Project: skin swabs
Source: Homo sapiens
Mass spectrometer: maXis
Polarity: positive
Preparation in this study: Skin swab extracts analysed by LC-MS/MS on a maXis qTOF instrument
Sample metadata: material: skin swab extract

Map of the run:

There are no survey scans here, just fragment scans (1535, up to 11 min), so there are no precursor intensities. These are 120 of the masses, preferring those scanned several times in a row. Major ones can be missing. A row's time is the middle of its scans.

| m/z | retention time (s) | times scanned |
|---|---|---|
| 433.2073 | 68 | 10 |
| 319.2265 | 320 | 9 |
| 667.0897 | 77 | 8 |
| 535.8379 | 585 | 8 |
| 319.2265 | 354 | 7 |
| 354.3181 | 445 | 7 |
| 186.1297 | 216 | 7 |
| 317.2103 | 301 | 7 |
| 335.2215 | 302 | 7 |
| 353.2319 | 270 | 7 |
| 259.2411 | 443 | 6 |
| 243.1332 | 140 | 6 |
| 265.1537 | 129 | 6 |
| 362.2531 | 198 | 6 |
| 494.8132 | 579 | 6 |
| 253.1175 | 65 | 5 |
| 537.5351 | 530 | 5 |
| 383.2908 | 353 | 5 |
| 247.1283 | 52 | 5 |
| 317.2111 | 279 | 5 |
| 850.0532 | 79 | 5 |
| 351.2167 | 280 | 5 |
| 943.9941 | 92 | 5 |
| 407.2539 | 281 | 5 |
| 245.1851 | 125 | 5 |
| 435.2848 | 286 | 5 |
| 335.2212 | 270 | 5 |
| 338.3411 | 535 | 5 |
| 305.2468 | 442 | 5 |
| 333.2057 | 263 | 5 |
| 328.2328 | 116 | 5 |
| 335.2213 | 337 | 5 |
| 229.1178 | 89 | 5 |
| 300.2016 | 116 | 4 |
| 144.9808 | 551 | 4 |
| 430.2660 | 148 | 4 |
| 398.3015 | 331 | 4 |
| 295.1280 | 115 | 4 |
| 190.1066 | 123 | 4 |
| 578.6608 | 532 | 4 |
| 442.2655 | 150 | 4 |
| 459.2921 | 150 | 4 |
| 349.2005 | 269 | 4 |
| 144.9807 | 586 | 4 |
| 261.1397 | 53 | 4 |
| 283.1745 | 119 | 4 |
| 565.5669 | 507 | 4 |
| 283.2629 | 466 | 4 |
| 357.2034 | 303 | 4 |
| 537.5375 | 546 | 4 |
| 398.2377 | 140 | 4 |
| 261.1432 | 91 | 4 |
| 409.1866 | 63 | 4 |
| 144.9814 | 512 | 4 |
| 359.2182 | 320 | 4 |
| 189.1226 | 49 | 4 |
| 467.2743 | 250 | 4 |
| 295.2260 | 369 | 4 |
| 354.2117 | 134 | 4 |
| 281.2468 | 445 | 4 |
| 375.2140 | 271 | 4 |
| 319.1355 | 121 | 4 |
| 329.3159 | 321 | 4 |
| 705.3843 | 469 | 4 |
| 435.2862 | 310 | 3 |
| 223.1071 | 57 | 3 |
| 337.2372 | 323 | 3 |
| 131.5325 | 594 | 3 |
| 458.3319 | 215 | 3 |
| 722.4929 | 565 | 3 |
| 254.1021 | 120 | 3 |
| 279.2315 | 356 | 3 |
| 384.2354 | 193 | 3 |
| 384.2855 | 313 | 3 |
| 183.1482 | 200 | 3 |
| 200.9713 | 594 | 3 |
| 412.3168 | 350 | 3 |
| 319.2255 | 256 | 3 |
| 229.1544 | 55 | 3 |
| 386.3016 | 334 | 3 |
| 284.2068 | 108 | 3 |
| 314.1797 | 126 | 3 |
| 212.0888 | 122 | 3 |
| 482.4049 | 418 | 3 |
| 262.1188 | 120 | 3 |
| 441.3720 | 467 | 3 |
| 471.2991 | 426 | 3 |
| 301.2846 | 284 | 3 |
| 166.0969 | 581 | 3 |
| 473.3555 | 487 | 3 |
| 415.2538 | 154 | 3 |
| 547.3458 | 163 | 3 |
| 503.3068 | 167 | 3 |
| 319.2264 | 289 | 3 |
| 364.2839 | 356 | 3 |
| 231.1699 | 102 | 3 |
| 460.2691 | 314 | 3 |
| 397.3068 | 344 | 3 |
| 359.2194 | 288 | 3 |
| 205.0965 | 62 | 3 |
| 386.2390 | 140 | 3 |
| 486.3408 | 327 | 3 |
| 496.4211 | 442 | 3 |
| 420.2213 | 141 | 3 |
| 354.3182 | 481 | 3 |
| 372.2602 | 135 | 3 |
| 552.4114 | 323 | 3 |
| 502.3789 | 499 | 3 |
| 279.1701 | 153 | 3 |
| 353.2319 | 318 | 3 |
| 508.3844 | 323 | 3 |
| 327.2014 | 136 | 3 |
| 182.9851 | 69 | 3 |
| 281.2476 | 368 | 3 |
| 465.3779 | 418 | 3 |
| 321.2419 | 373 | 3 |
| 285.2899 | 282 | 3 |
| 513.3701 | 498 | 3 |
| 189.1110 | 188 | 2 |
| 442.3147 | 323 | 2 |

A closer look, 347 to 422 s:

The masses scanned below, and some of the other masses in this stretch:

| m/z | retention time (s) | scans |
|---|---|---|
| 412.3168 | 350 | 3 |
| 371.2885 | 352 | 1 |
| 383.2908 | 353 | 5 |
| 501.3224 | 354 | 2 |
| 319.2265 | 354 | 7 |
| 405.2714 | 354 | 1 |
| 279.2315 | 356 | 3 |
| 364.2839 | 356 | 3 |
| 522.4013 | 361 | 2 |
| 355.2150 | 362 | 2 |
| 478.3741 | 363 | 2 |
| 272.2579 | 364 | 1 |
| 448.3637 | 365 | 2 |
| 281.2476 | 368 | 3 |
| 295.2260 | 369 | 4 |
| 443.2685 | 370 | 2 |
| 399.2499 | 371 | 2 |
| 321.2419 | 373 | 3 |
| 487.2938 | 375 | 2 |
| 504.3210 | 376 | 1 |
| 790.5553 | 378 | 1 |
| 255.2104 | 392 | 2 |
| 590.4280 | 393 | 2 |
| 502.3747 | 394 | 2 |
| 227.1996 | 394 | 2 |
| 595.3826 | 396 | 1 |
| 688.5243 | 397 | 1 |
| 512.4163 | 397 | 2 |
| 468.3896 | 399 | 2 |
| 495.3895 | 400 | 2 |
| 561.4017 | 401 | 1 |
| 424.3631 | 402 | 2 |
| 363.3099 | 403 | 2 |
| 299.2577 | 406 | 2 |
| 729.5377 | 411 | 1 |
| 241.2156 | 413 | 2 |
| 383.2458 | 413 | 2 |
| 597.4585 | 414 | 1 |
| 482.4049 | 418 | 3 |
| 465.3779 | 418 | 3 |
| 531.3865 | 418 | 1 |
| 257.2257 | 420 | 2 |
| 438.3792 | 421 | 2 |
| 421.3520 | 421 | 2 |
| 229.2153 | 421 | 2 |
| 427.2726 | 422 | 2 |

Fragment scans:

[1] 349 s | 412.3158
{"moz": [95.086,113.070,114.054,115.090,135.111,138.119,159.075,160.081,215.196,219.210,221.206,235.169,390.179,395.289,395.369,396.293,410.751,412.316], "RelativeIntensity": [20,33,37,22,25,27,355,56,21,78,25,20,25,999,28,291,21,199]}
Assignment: Tentatively the lipid FA 16:1 amide of citrulline (C22H41N3O4, [M+H]+). Confidence 0.67.
Fragment ions:
  159.075 = C6H11N2O3+
  219.210 = C16H27+
  395.289 = C22H39N2O4+ loss of NH3
  412.316 = C22H42N3O4+ precursor

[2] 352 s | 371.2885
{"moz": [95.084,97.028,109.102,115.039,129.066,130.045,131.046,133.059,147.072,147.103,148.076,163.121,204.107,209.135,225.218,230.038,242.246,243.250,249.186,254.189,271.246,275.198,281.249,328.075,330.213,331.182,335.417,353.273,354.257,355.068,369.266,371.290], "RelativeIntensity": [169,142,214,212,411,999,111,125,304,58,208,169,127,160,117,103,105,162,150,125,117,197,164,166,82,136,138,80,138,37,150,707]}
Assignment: Composition C20H39N2O4+; not identified further.

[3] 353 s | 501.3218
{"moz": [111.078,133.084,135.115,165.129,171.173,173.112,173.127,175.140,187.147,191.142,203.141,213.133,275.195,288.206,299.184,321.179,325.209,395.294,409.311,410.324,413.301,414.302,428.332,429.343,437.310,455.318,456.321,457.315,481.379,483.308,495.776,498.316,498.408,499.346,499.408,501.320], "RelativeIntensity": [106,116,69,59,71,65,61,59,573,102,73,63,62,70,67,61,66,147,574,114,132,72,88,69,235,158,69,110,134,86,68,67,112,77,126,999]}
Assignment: Composition C30H45O6+; not identified further. Confidence 0.91.
Fragment ions:
  135.115 = C10H15+
  171.173 = C11H23O+
  187.147 = C14H19+
  191.142 = C13H19O+
  203.141 = C14H19O+
  299.184 = C16H27O5+
  395.294 = C27H39O2+
  409.311 = C28H41O2+ loss of C2H4O4
  413.301 = C27H41O3+ loss of C3H4O3
  455.318 = C29H43O4+ loss of CH2O2
  483.308 = C30H43O5+ loss of H2O
  501.320 = C30H45O6+ precursor

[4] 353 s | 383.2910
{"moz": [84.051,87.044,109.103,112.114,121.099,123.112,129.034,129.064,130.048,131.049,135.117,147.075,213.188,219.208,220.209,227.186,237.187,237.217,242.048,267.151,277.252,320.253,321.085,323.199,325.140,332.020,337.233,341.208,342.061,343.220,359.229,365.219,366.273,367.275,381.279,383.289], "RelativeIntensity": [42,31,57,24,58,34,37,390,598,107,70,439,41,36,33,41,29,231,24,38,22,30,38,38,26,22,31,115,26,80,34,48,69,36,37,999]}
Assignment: Probably FA 16:1 amide of glutamine, C21H38N2O4, as [M+H]+. Confidence 0.75.
Fragment ions:
  87.044 = C4H7O2+
  121.099 = C9H13+
  129.034 = C9H5O+
  129.064 = C5H9N2O2+
  130.048 = C5H8NO3+
  135.117 = C10H15+
  147.075 = C5H11N2O3+
  237.187 = C15H25O2+
  337.233 = C20H33O4+ loss of CH6N2
  383.289 = C21H39N2O4+ precursor

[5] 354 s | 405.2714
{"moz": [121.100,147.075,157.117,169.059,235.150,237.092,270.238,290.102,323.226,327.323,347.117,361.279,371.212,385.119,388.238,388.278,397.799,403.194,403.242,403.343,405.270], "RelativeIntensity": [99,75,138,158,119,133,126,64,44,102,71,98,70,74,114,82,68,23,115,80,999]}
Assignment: Comes out with scan 4, and together they fit one molecule, C21H38N2O4, as [M+H]+ there and [M+Na]+ here. So this ion is probably C21H38N2NaO4+.

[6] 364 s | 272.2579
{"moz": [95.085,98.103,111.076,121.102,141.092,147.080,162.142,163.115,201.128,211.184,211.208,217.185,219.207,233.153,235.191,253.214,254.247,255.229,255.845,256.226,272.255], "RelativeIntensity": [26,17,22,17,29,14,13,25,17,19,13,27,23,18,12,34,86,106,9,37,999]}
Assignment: C16H34NO2+; most likely C16H33NO2 as [M+H]+. No structure assigned. Confidence 0.93.
Fragment ions:
  95.085 = C7H11+
  121.102 = C9H13+
  141.092 = C8H13O2+
  254.247 = C16H32NO+ loss of H2O
  255.229 = C16H31O2+ loss of NH3
  256.226 = C15H30NO2+ loss of CH4
Ranked candidates for C16H33NO2 [M+H]+:
  Myristoyl Ethanolamide, CCCCCCCCCCCCCC(=O)NCCO 0.39
  something else 0.61

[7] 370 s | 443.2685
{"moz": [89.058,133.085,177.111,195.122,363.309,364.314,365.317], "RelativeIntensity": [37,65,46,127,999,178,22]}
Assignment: Likely CCCCCCCCCCCCOCCOCCOCCOCCOS(=O)(=O)O or a close isomer (C20H42O8S, [M+H]+). Confidence 0.75. Likely class: Organic sulfuric acids and derivatives.
Fragment ions:
  133.085 = C6H13O3+
  177.111 = C8H17O4+
  363.309 = C20H43O5+ loss of SO3

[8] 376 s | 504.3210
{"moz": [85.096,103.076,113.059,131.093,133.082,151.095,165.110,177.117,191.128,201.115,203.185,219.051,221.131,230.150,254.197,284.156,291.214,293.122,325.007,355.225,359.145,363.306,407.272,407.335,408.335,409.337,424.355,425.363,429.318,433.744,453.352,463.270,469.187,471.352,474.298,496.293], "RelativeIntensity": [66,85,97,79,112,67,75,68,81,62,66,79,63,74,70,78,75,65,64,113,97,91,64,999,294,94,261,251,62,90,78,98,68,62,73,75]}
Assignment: Tentative composition C22H50NO9S+. This scan alone may not settle the call. Confidence 0.72.
Fragment ions:
  103.076 = C5H11O2+
  113.059 = C6H9O2+
  151.095 = C6H15O4+
  191.128 = C9H19O4+
  203.185 = C12H27S+
  219.051 = C8H11O7+
  221.131 = C17H17+
  291.214 = C15H31O5+
  363.306 = C20H43O5+
  407.335 = C22H47O6+ loss of H3NO3S
  408.335 = C21H46NO6+ loss of CH4O3S

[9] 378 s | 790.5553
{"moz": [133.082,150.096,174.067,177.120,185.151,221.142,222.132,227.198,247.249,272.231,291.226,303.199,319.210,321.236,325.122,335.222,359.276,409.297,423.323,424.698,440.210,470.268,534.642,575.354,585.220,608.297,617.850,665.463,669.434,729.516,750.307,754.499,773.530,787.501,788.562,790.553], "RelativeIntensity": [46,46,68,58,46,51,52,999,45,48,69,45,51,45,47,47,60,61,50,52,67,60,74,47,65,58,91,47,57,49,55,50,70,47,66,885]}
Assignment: Tentatively CCCCCCCCCCCC(=O)OCCOCCOCCOCCOCCOCCOCCOCCOCCOCCOCCOCCOCCO or a related isomer (C38H76O15, [M+NH4]+). This scan alone may not settle the call. Confidence 0.64.
Fragment ions:
  185.151 = C11H21O2+
  222.132 = C9H20NO5+
  227.198 = C14H27O2+
  319.210 = C16H31O6+
  335.222 = C20H31O4+
  409.297 = C24H41O5+
  423.323 = C29H43O2+
  773.530 = C38H77O15+ loss of NH3
  790.553 = C38H80NO15+ precursor

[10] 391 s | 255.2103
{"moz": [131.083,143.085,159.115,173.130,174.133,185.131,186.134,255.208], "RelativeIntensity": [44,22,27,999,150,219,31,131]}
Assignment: Composition C19H27+; not identified further. Confidence 1.00.
Fragment ions:
  173.130 = C13H17+ loss of C6H10
  185.131 = C14H17+ loss of C5H10
  255.208 = C19H27+ precursor

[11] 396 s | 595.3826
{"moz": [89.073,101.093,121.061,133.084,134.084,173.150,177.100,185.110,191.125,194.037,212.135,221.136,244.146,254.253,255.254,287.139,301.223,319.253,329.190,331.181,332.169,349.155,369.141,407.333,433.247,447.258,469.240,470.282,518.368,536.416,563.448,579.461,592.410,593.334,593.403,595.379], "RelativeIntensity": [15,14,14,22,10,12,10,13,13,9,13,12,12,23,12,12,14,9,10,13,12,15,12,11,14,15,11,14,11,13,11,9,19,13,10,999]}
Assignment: Tentative composition C31H56NaO9+. This ion alone may not settle the call.

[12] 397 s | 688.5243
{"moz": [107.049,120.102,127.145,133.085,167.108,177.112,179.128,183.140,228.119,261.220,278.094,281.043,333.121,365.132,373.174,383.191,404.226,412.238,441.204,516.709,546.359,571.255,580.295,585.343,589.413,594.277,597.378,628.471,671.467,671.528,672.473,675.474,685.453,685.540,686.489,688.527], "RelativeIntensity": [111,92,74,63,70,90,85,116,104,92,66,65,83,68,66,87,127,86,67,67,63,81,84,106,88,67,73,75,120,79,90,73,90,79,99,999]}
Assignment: Tentative composition C34H74NO12+. This scan alone may not settle the call.

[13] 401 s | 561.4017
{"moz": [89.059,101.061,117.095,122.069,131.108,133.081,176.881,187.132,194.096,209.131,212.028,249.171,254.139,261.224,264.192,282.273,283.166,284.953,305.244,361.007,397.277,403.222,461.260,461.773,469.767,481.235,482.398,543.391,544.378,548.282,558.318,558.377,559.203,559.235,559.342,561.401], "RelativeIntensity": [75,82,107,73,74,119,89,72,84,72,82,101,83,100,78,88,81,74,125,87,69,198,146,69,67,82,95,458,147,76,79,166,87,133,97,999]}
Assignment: Tentative composition C28H58NaO9+. This ion alone may not settle the call.

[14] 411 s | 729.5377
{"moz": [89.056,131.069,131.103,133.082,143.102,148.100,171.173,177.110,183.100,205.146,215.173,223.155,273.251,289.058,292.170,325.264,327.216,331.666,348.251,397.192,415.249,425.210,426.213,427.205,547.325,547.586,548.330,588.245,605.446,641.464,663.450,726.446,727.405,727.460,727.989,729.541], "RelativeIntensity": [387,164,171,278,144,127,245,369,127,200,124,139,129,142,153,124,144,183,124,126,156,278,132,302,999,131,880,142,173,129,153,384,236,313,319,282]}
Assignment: Tentative composition C37H77O13+. This scan alone may not settle the call. Much of the strong signal is not assigned to this ion.

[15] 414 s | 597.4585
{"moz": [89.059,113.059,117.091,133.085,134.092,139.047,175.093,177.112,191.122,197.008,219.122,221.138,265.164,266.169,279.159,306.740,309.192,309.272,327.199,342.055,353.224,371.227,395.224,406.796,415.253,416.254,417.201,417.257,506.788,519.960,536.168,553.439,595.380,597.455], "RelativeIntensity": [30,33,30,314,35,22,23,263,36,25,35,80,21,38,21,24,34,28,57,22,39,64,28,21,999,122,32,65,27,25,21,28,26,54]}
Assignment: C31H65O10+; most likely C31H64O10 as [M+H]+. No structure assigned. Confidence 0.91. Likely class: Organooxygen compounds.
Fragment ions:
  133.085 = C6H13O3+
  177.112 = C8H17O4+
  221.138 = C10H21O5+
  371.227 = C16H35O9+
  415.253 = C18H39O10+
  597.455 = C31H65O10+ precursor
Ranked candidates for C31H64O10 [M+H]+:
  CCCCCCCCCCCC(C)OCCOCCOCCOCCOCCOCCOCCOCCOCCO (in silico) 0.07
  CCCCCCCCCCCCCOCCOCCOCCOCCOCCOCCOCCOCCOCCO 0.06
  CCCCCCCC(CCCCC)OCCOCCOCCOCCOCCOCCOCCOCCOCCO 0.04
  something else 0.83

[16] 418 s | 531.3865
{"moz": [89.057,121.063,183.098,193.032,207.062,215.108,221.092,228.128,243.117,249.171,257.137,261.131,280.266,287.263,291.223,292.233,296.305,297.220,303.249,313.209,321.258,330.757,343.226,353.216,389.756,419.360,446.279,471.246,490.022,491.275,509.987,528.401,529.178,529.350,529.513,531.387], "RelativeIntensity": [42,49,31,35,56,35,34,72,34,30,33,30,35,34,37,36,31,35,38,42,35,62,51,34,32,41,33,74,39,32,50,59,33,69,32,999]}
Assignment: Tentative composition C27H56NaO8+. This ion alone may not settle the call.

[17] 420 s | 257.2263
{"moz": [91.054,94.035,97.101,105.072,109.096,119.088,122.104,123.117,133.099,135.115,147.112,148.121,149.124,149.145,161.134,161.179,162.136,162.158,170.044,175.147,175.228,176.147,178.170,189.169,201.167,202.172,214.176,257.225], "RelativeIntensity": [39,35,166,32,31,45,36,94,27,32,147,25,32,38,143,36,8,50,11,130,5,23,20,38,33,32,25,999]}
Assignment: Tentative composition C19H29+. Confidence 0.83.
Fragment ions:
  91.054 = C7H7+
  97.101 = C7H13+
  123.117 = C9H15+
  133.099 = C10H13+
  135.115 = C10H15+
  161.134 = C12H17+ loss of C7H12
  175.147 = C13H19+ loss of C6H10
  257.225 = C19H29+ precursor

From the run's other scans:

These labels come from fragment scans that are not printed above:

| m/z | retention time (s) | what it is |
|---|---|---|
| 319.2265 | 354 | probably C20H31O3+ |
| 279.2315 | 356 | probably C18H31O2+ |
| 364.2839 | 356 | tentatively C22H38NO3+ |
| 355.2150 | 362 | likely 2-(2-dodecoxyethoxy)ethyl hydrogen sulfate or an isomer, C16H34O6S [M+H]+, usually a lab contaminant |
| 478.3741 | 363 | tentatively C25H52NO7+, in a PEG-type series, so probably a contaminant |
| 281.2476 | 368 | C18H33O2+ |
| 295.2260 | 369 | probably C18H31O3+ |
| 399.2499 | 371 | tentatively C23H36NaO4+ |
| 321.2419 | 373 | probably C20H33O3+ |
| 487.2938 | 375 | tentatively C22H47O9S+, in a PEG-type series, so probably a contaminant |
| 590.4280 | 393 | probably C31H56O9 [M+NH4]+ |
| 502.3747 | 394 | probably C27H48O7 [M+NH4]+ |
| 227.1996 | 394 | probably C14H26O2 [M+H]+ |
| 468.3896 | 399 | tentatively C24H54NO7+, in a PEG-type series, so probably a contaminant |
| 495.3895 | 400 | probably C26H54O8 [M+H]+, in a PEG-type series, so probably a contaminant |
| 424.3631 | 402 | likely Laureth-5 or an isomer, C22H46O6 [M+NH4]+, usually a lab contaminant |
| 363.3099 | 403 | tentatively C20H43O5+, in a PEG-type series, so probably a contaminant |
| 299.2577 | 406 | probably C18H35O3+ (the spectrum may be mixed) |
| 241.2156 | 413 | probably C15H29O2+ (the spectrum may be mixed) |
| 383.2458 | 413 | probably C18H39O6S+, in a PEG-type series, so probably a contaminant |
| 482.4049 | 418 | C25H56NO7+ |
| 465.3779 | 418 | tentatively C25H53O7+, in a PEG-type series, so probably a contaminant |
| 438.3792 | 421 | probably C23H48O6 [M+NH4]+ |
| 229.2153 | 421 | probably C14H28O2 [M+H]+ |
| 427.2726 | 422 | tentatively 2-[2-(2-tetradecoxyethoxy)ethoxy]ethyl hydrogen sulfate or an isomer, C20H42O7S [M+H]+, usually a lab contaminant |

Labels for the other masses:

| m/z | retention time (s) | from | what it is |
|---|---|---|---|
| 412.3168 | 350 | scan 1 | tentatively FA 16:1 amide of citrulline, C22H41N3O4 [M+H]+ |
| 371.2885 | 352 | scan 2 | probably C20H39N2O4+ |
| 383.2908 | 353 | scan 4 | likely FA 16:1 amide of glutamine, C21H38N2O4 [M+H]+ |
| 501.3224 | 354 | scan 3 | C30H45O6+ |
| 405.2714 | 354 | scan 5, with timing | probably [M+Na]+ of the molecule that gives 383.2908 (likely FA 16:1 amide of glutamine) |
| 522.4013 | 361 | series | likely an ethoxylated polymer, in a series 44.026 Da apart in neutral mass |
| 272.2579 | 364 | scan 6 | probably C16H33NO2 [M+H]+ |
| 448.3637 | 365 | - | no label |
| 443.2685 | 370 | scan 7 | likely CCCCCCCCCCCCOCCOCCOCCOCCOS(=O)(=O)O or an isomer, C20H42O8S [M+H]+, usually a lab contaminant |
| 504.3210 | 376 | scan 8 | tentatively C22H50NO9S+ |
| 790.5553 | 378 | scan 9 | tentatively CCCCCCCCCCCC(=O)OCCOCCOCCOCCOCCOCCOCCOCCOCCOCCOCCOCCOCCO or an isomer, C38H76O15 [M+NH4]+, usually a lab contaminant |
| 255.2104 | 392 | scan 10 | C19H27+ |
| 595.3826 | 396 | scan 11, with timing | probably [M+Na]+ of the molecule that gives 590.4280 (C31H56O9) |
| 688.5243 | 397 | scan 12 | tentatively C34H74NO12+ |
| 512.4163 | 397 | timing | probably [M+NH4]+ of the molecule that gives 495.3895 (C26H54O8), in a PEG-type series, so probably a contaminant |
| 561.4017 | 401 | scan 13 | tentatively C28H58NaO9+ |
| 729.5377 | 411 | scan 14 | tentatively C37H77O13+ (the spectrum may be mixed) |
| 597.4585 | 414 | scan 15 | probably C31H64O10 [M+H]+, in a PEG-type series, so probably a contaminant |
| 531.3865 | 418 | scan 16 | tentatively C27H56NaO8+ |
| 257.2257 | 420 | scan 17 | tentatively C19H29+ |
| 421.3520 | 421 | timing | probably [M+H]+ of the molecule that gives 438.3792 (C23H48O6) |

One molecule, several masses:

- At 353 s, 2 masses probably come from one molecule, likely FA 16:1 amide of glutamine (C21H38N2O4): 383.2908 [M+H]+ and 405.2714 [M+Na]+.
- At 393 s, 2 masses probably come from one molecule, C31H56O9: 590.4280 [M+NH4]+ and 595.3826 [M+Na]+.
- At 400 s, 2 masses probably come from one molecule, C26H54O8, in a PEG-type series, so probably a contaminant: 495.3895 [M+H]+ and 512.4163 [M+NH4]+.
- At 421 s, 2 masses probably come from one molecule, C23H48O6: 438.3792 [M+NH4]+ and 421.3520 [M+H]+.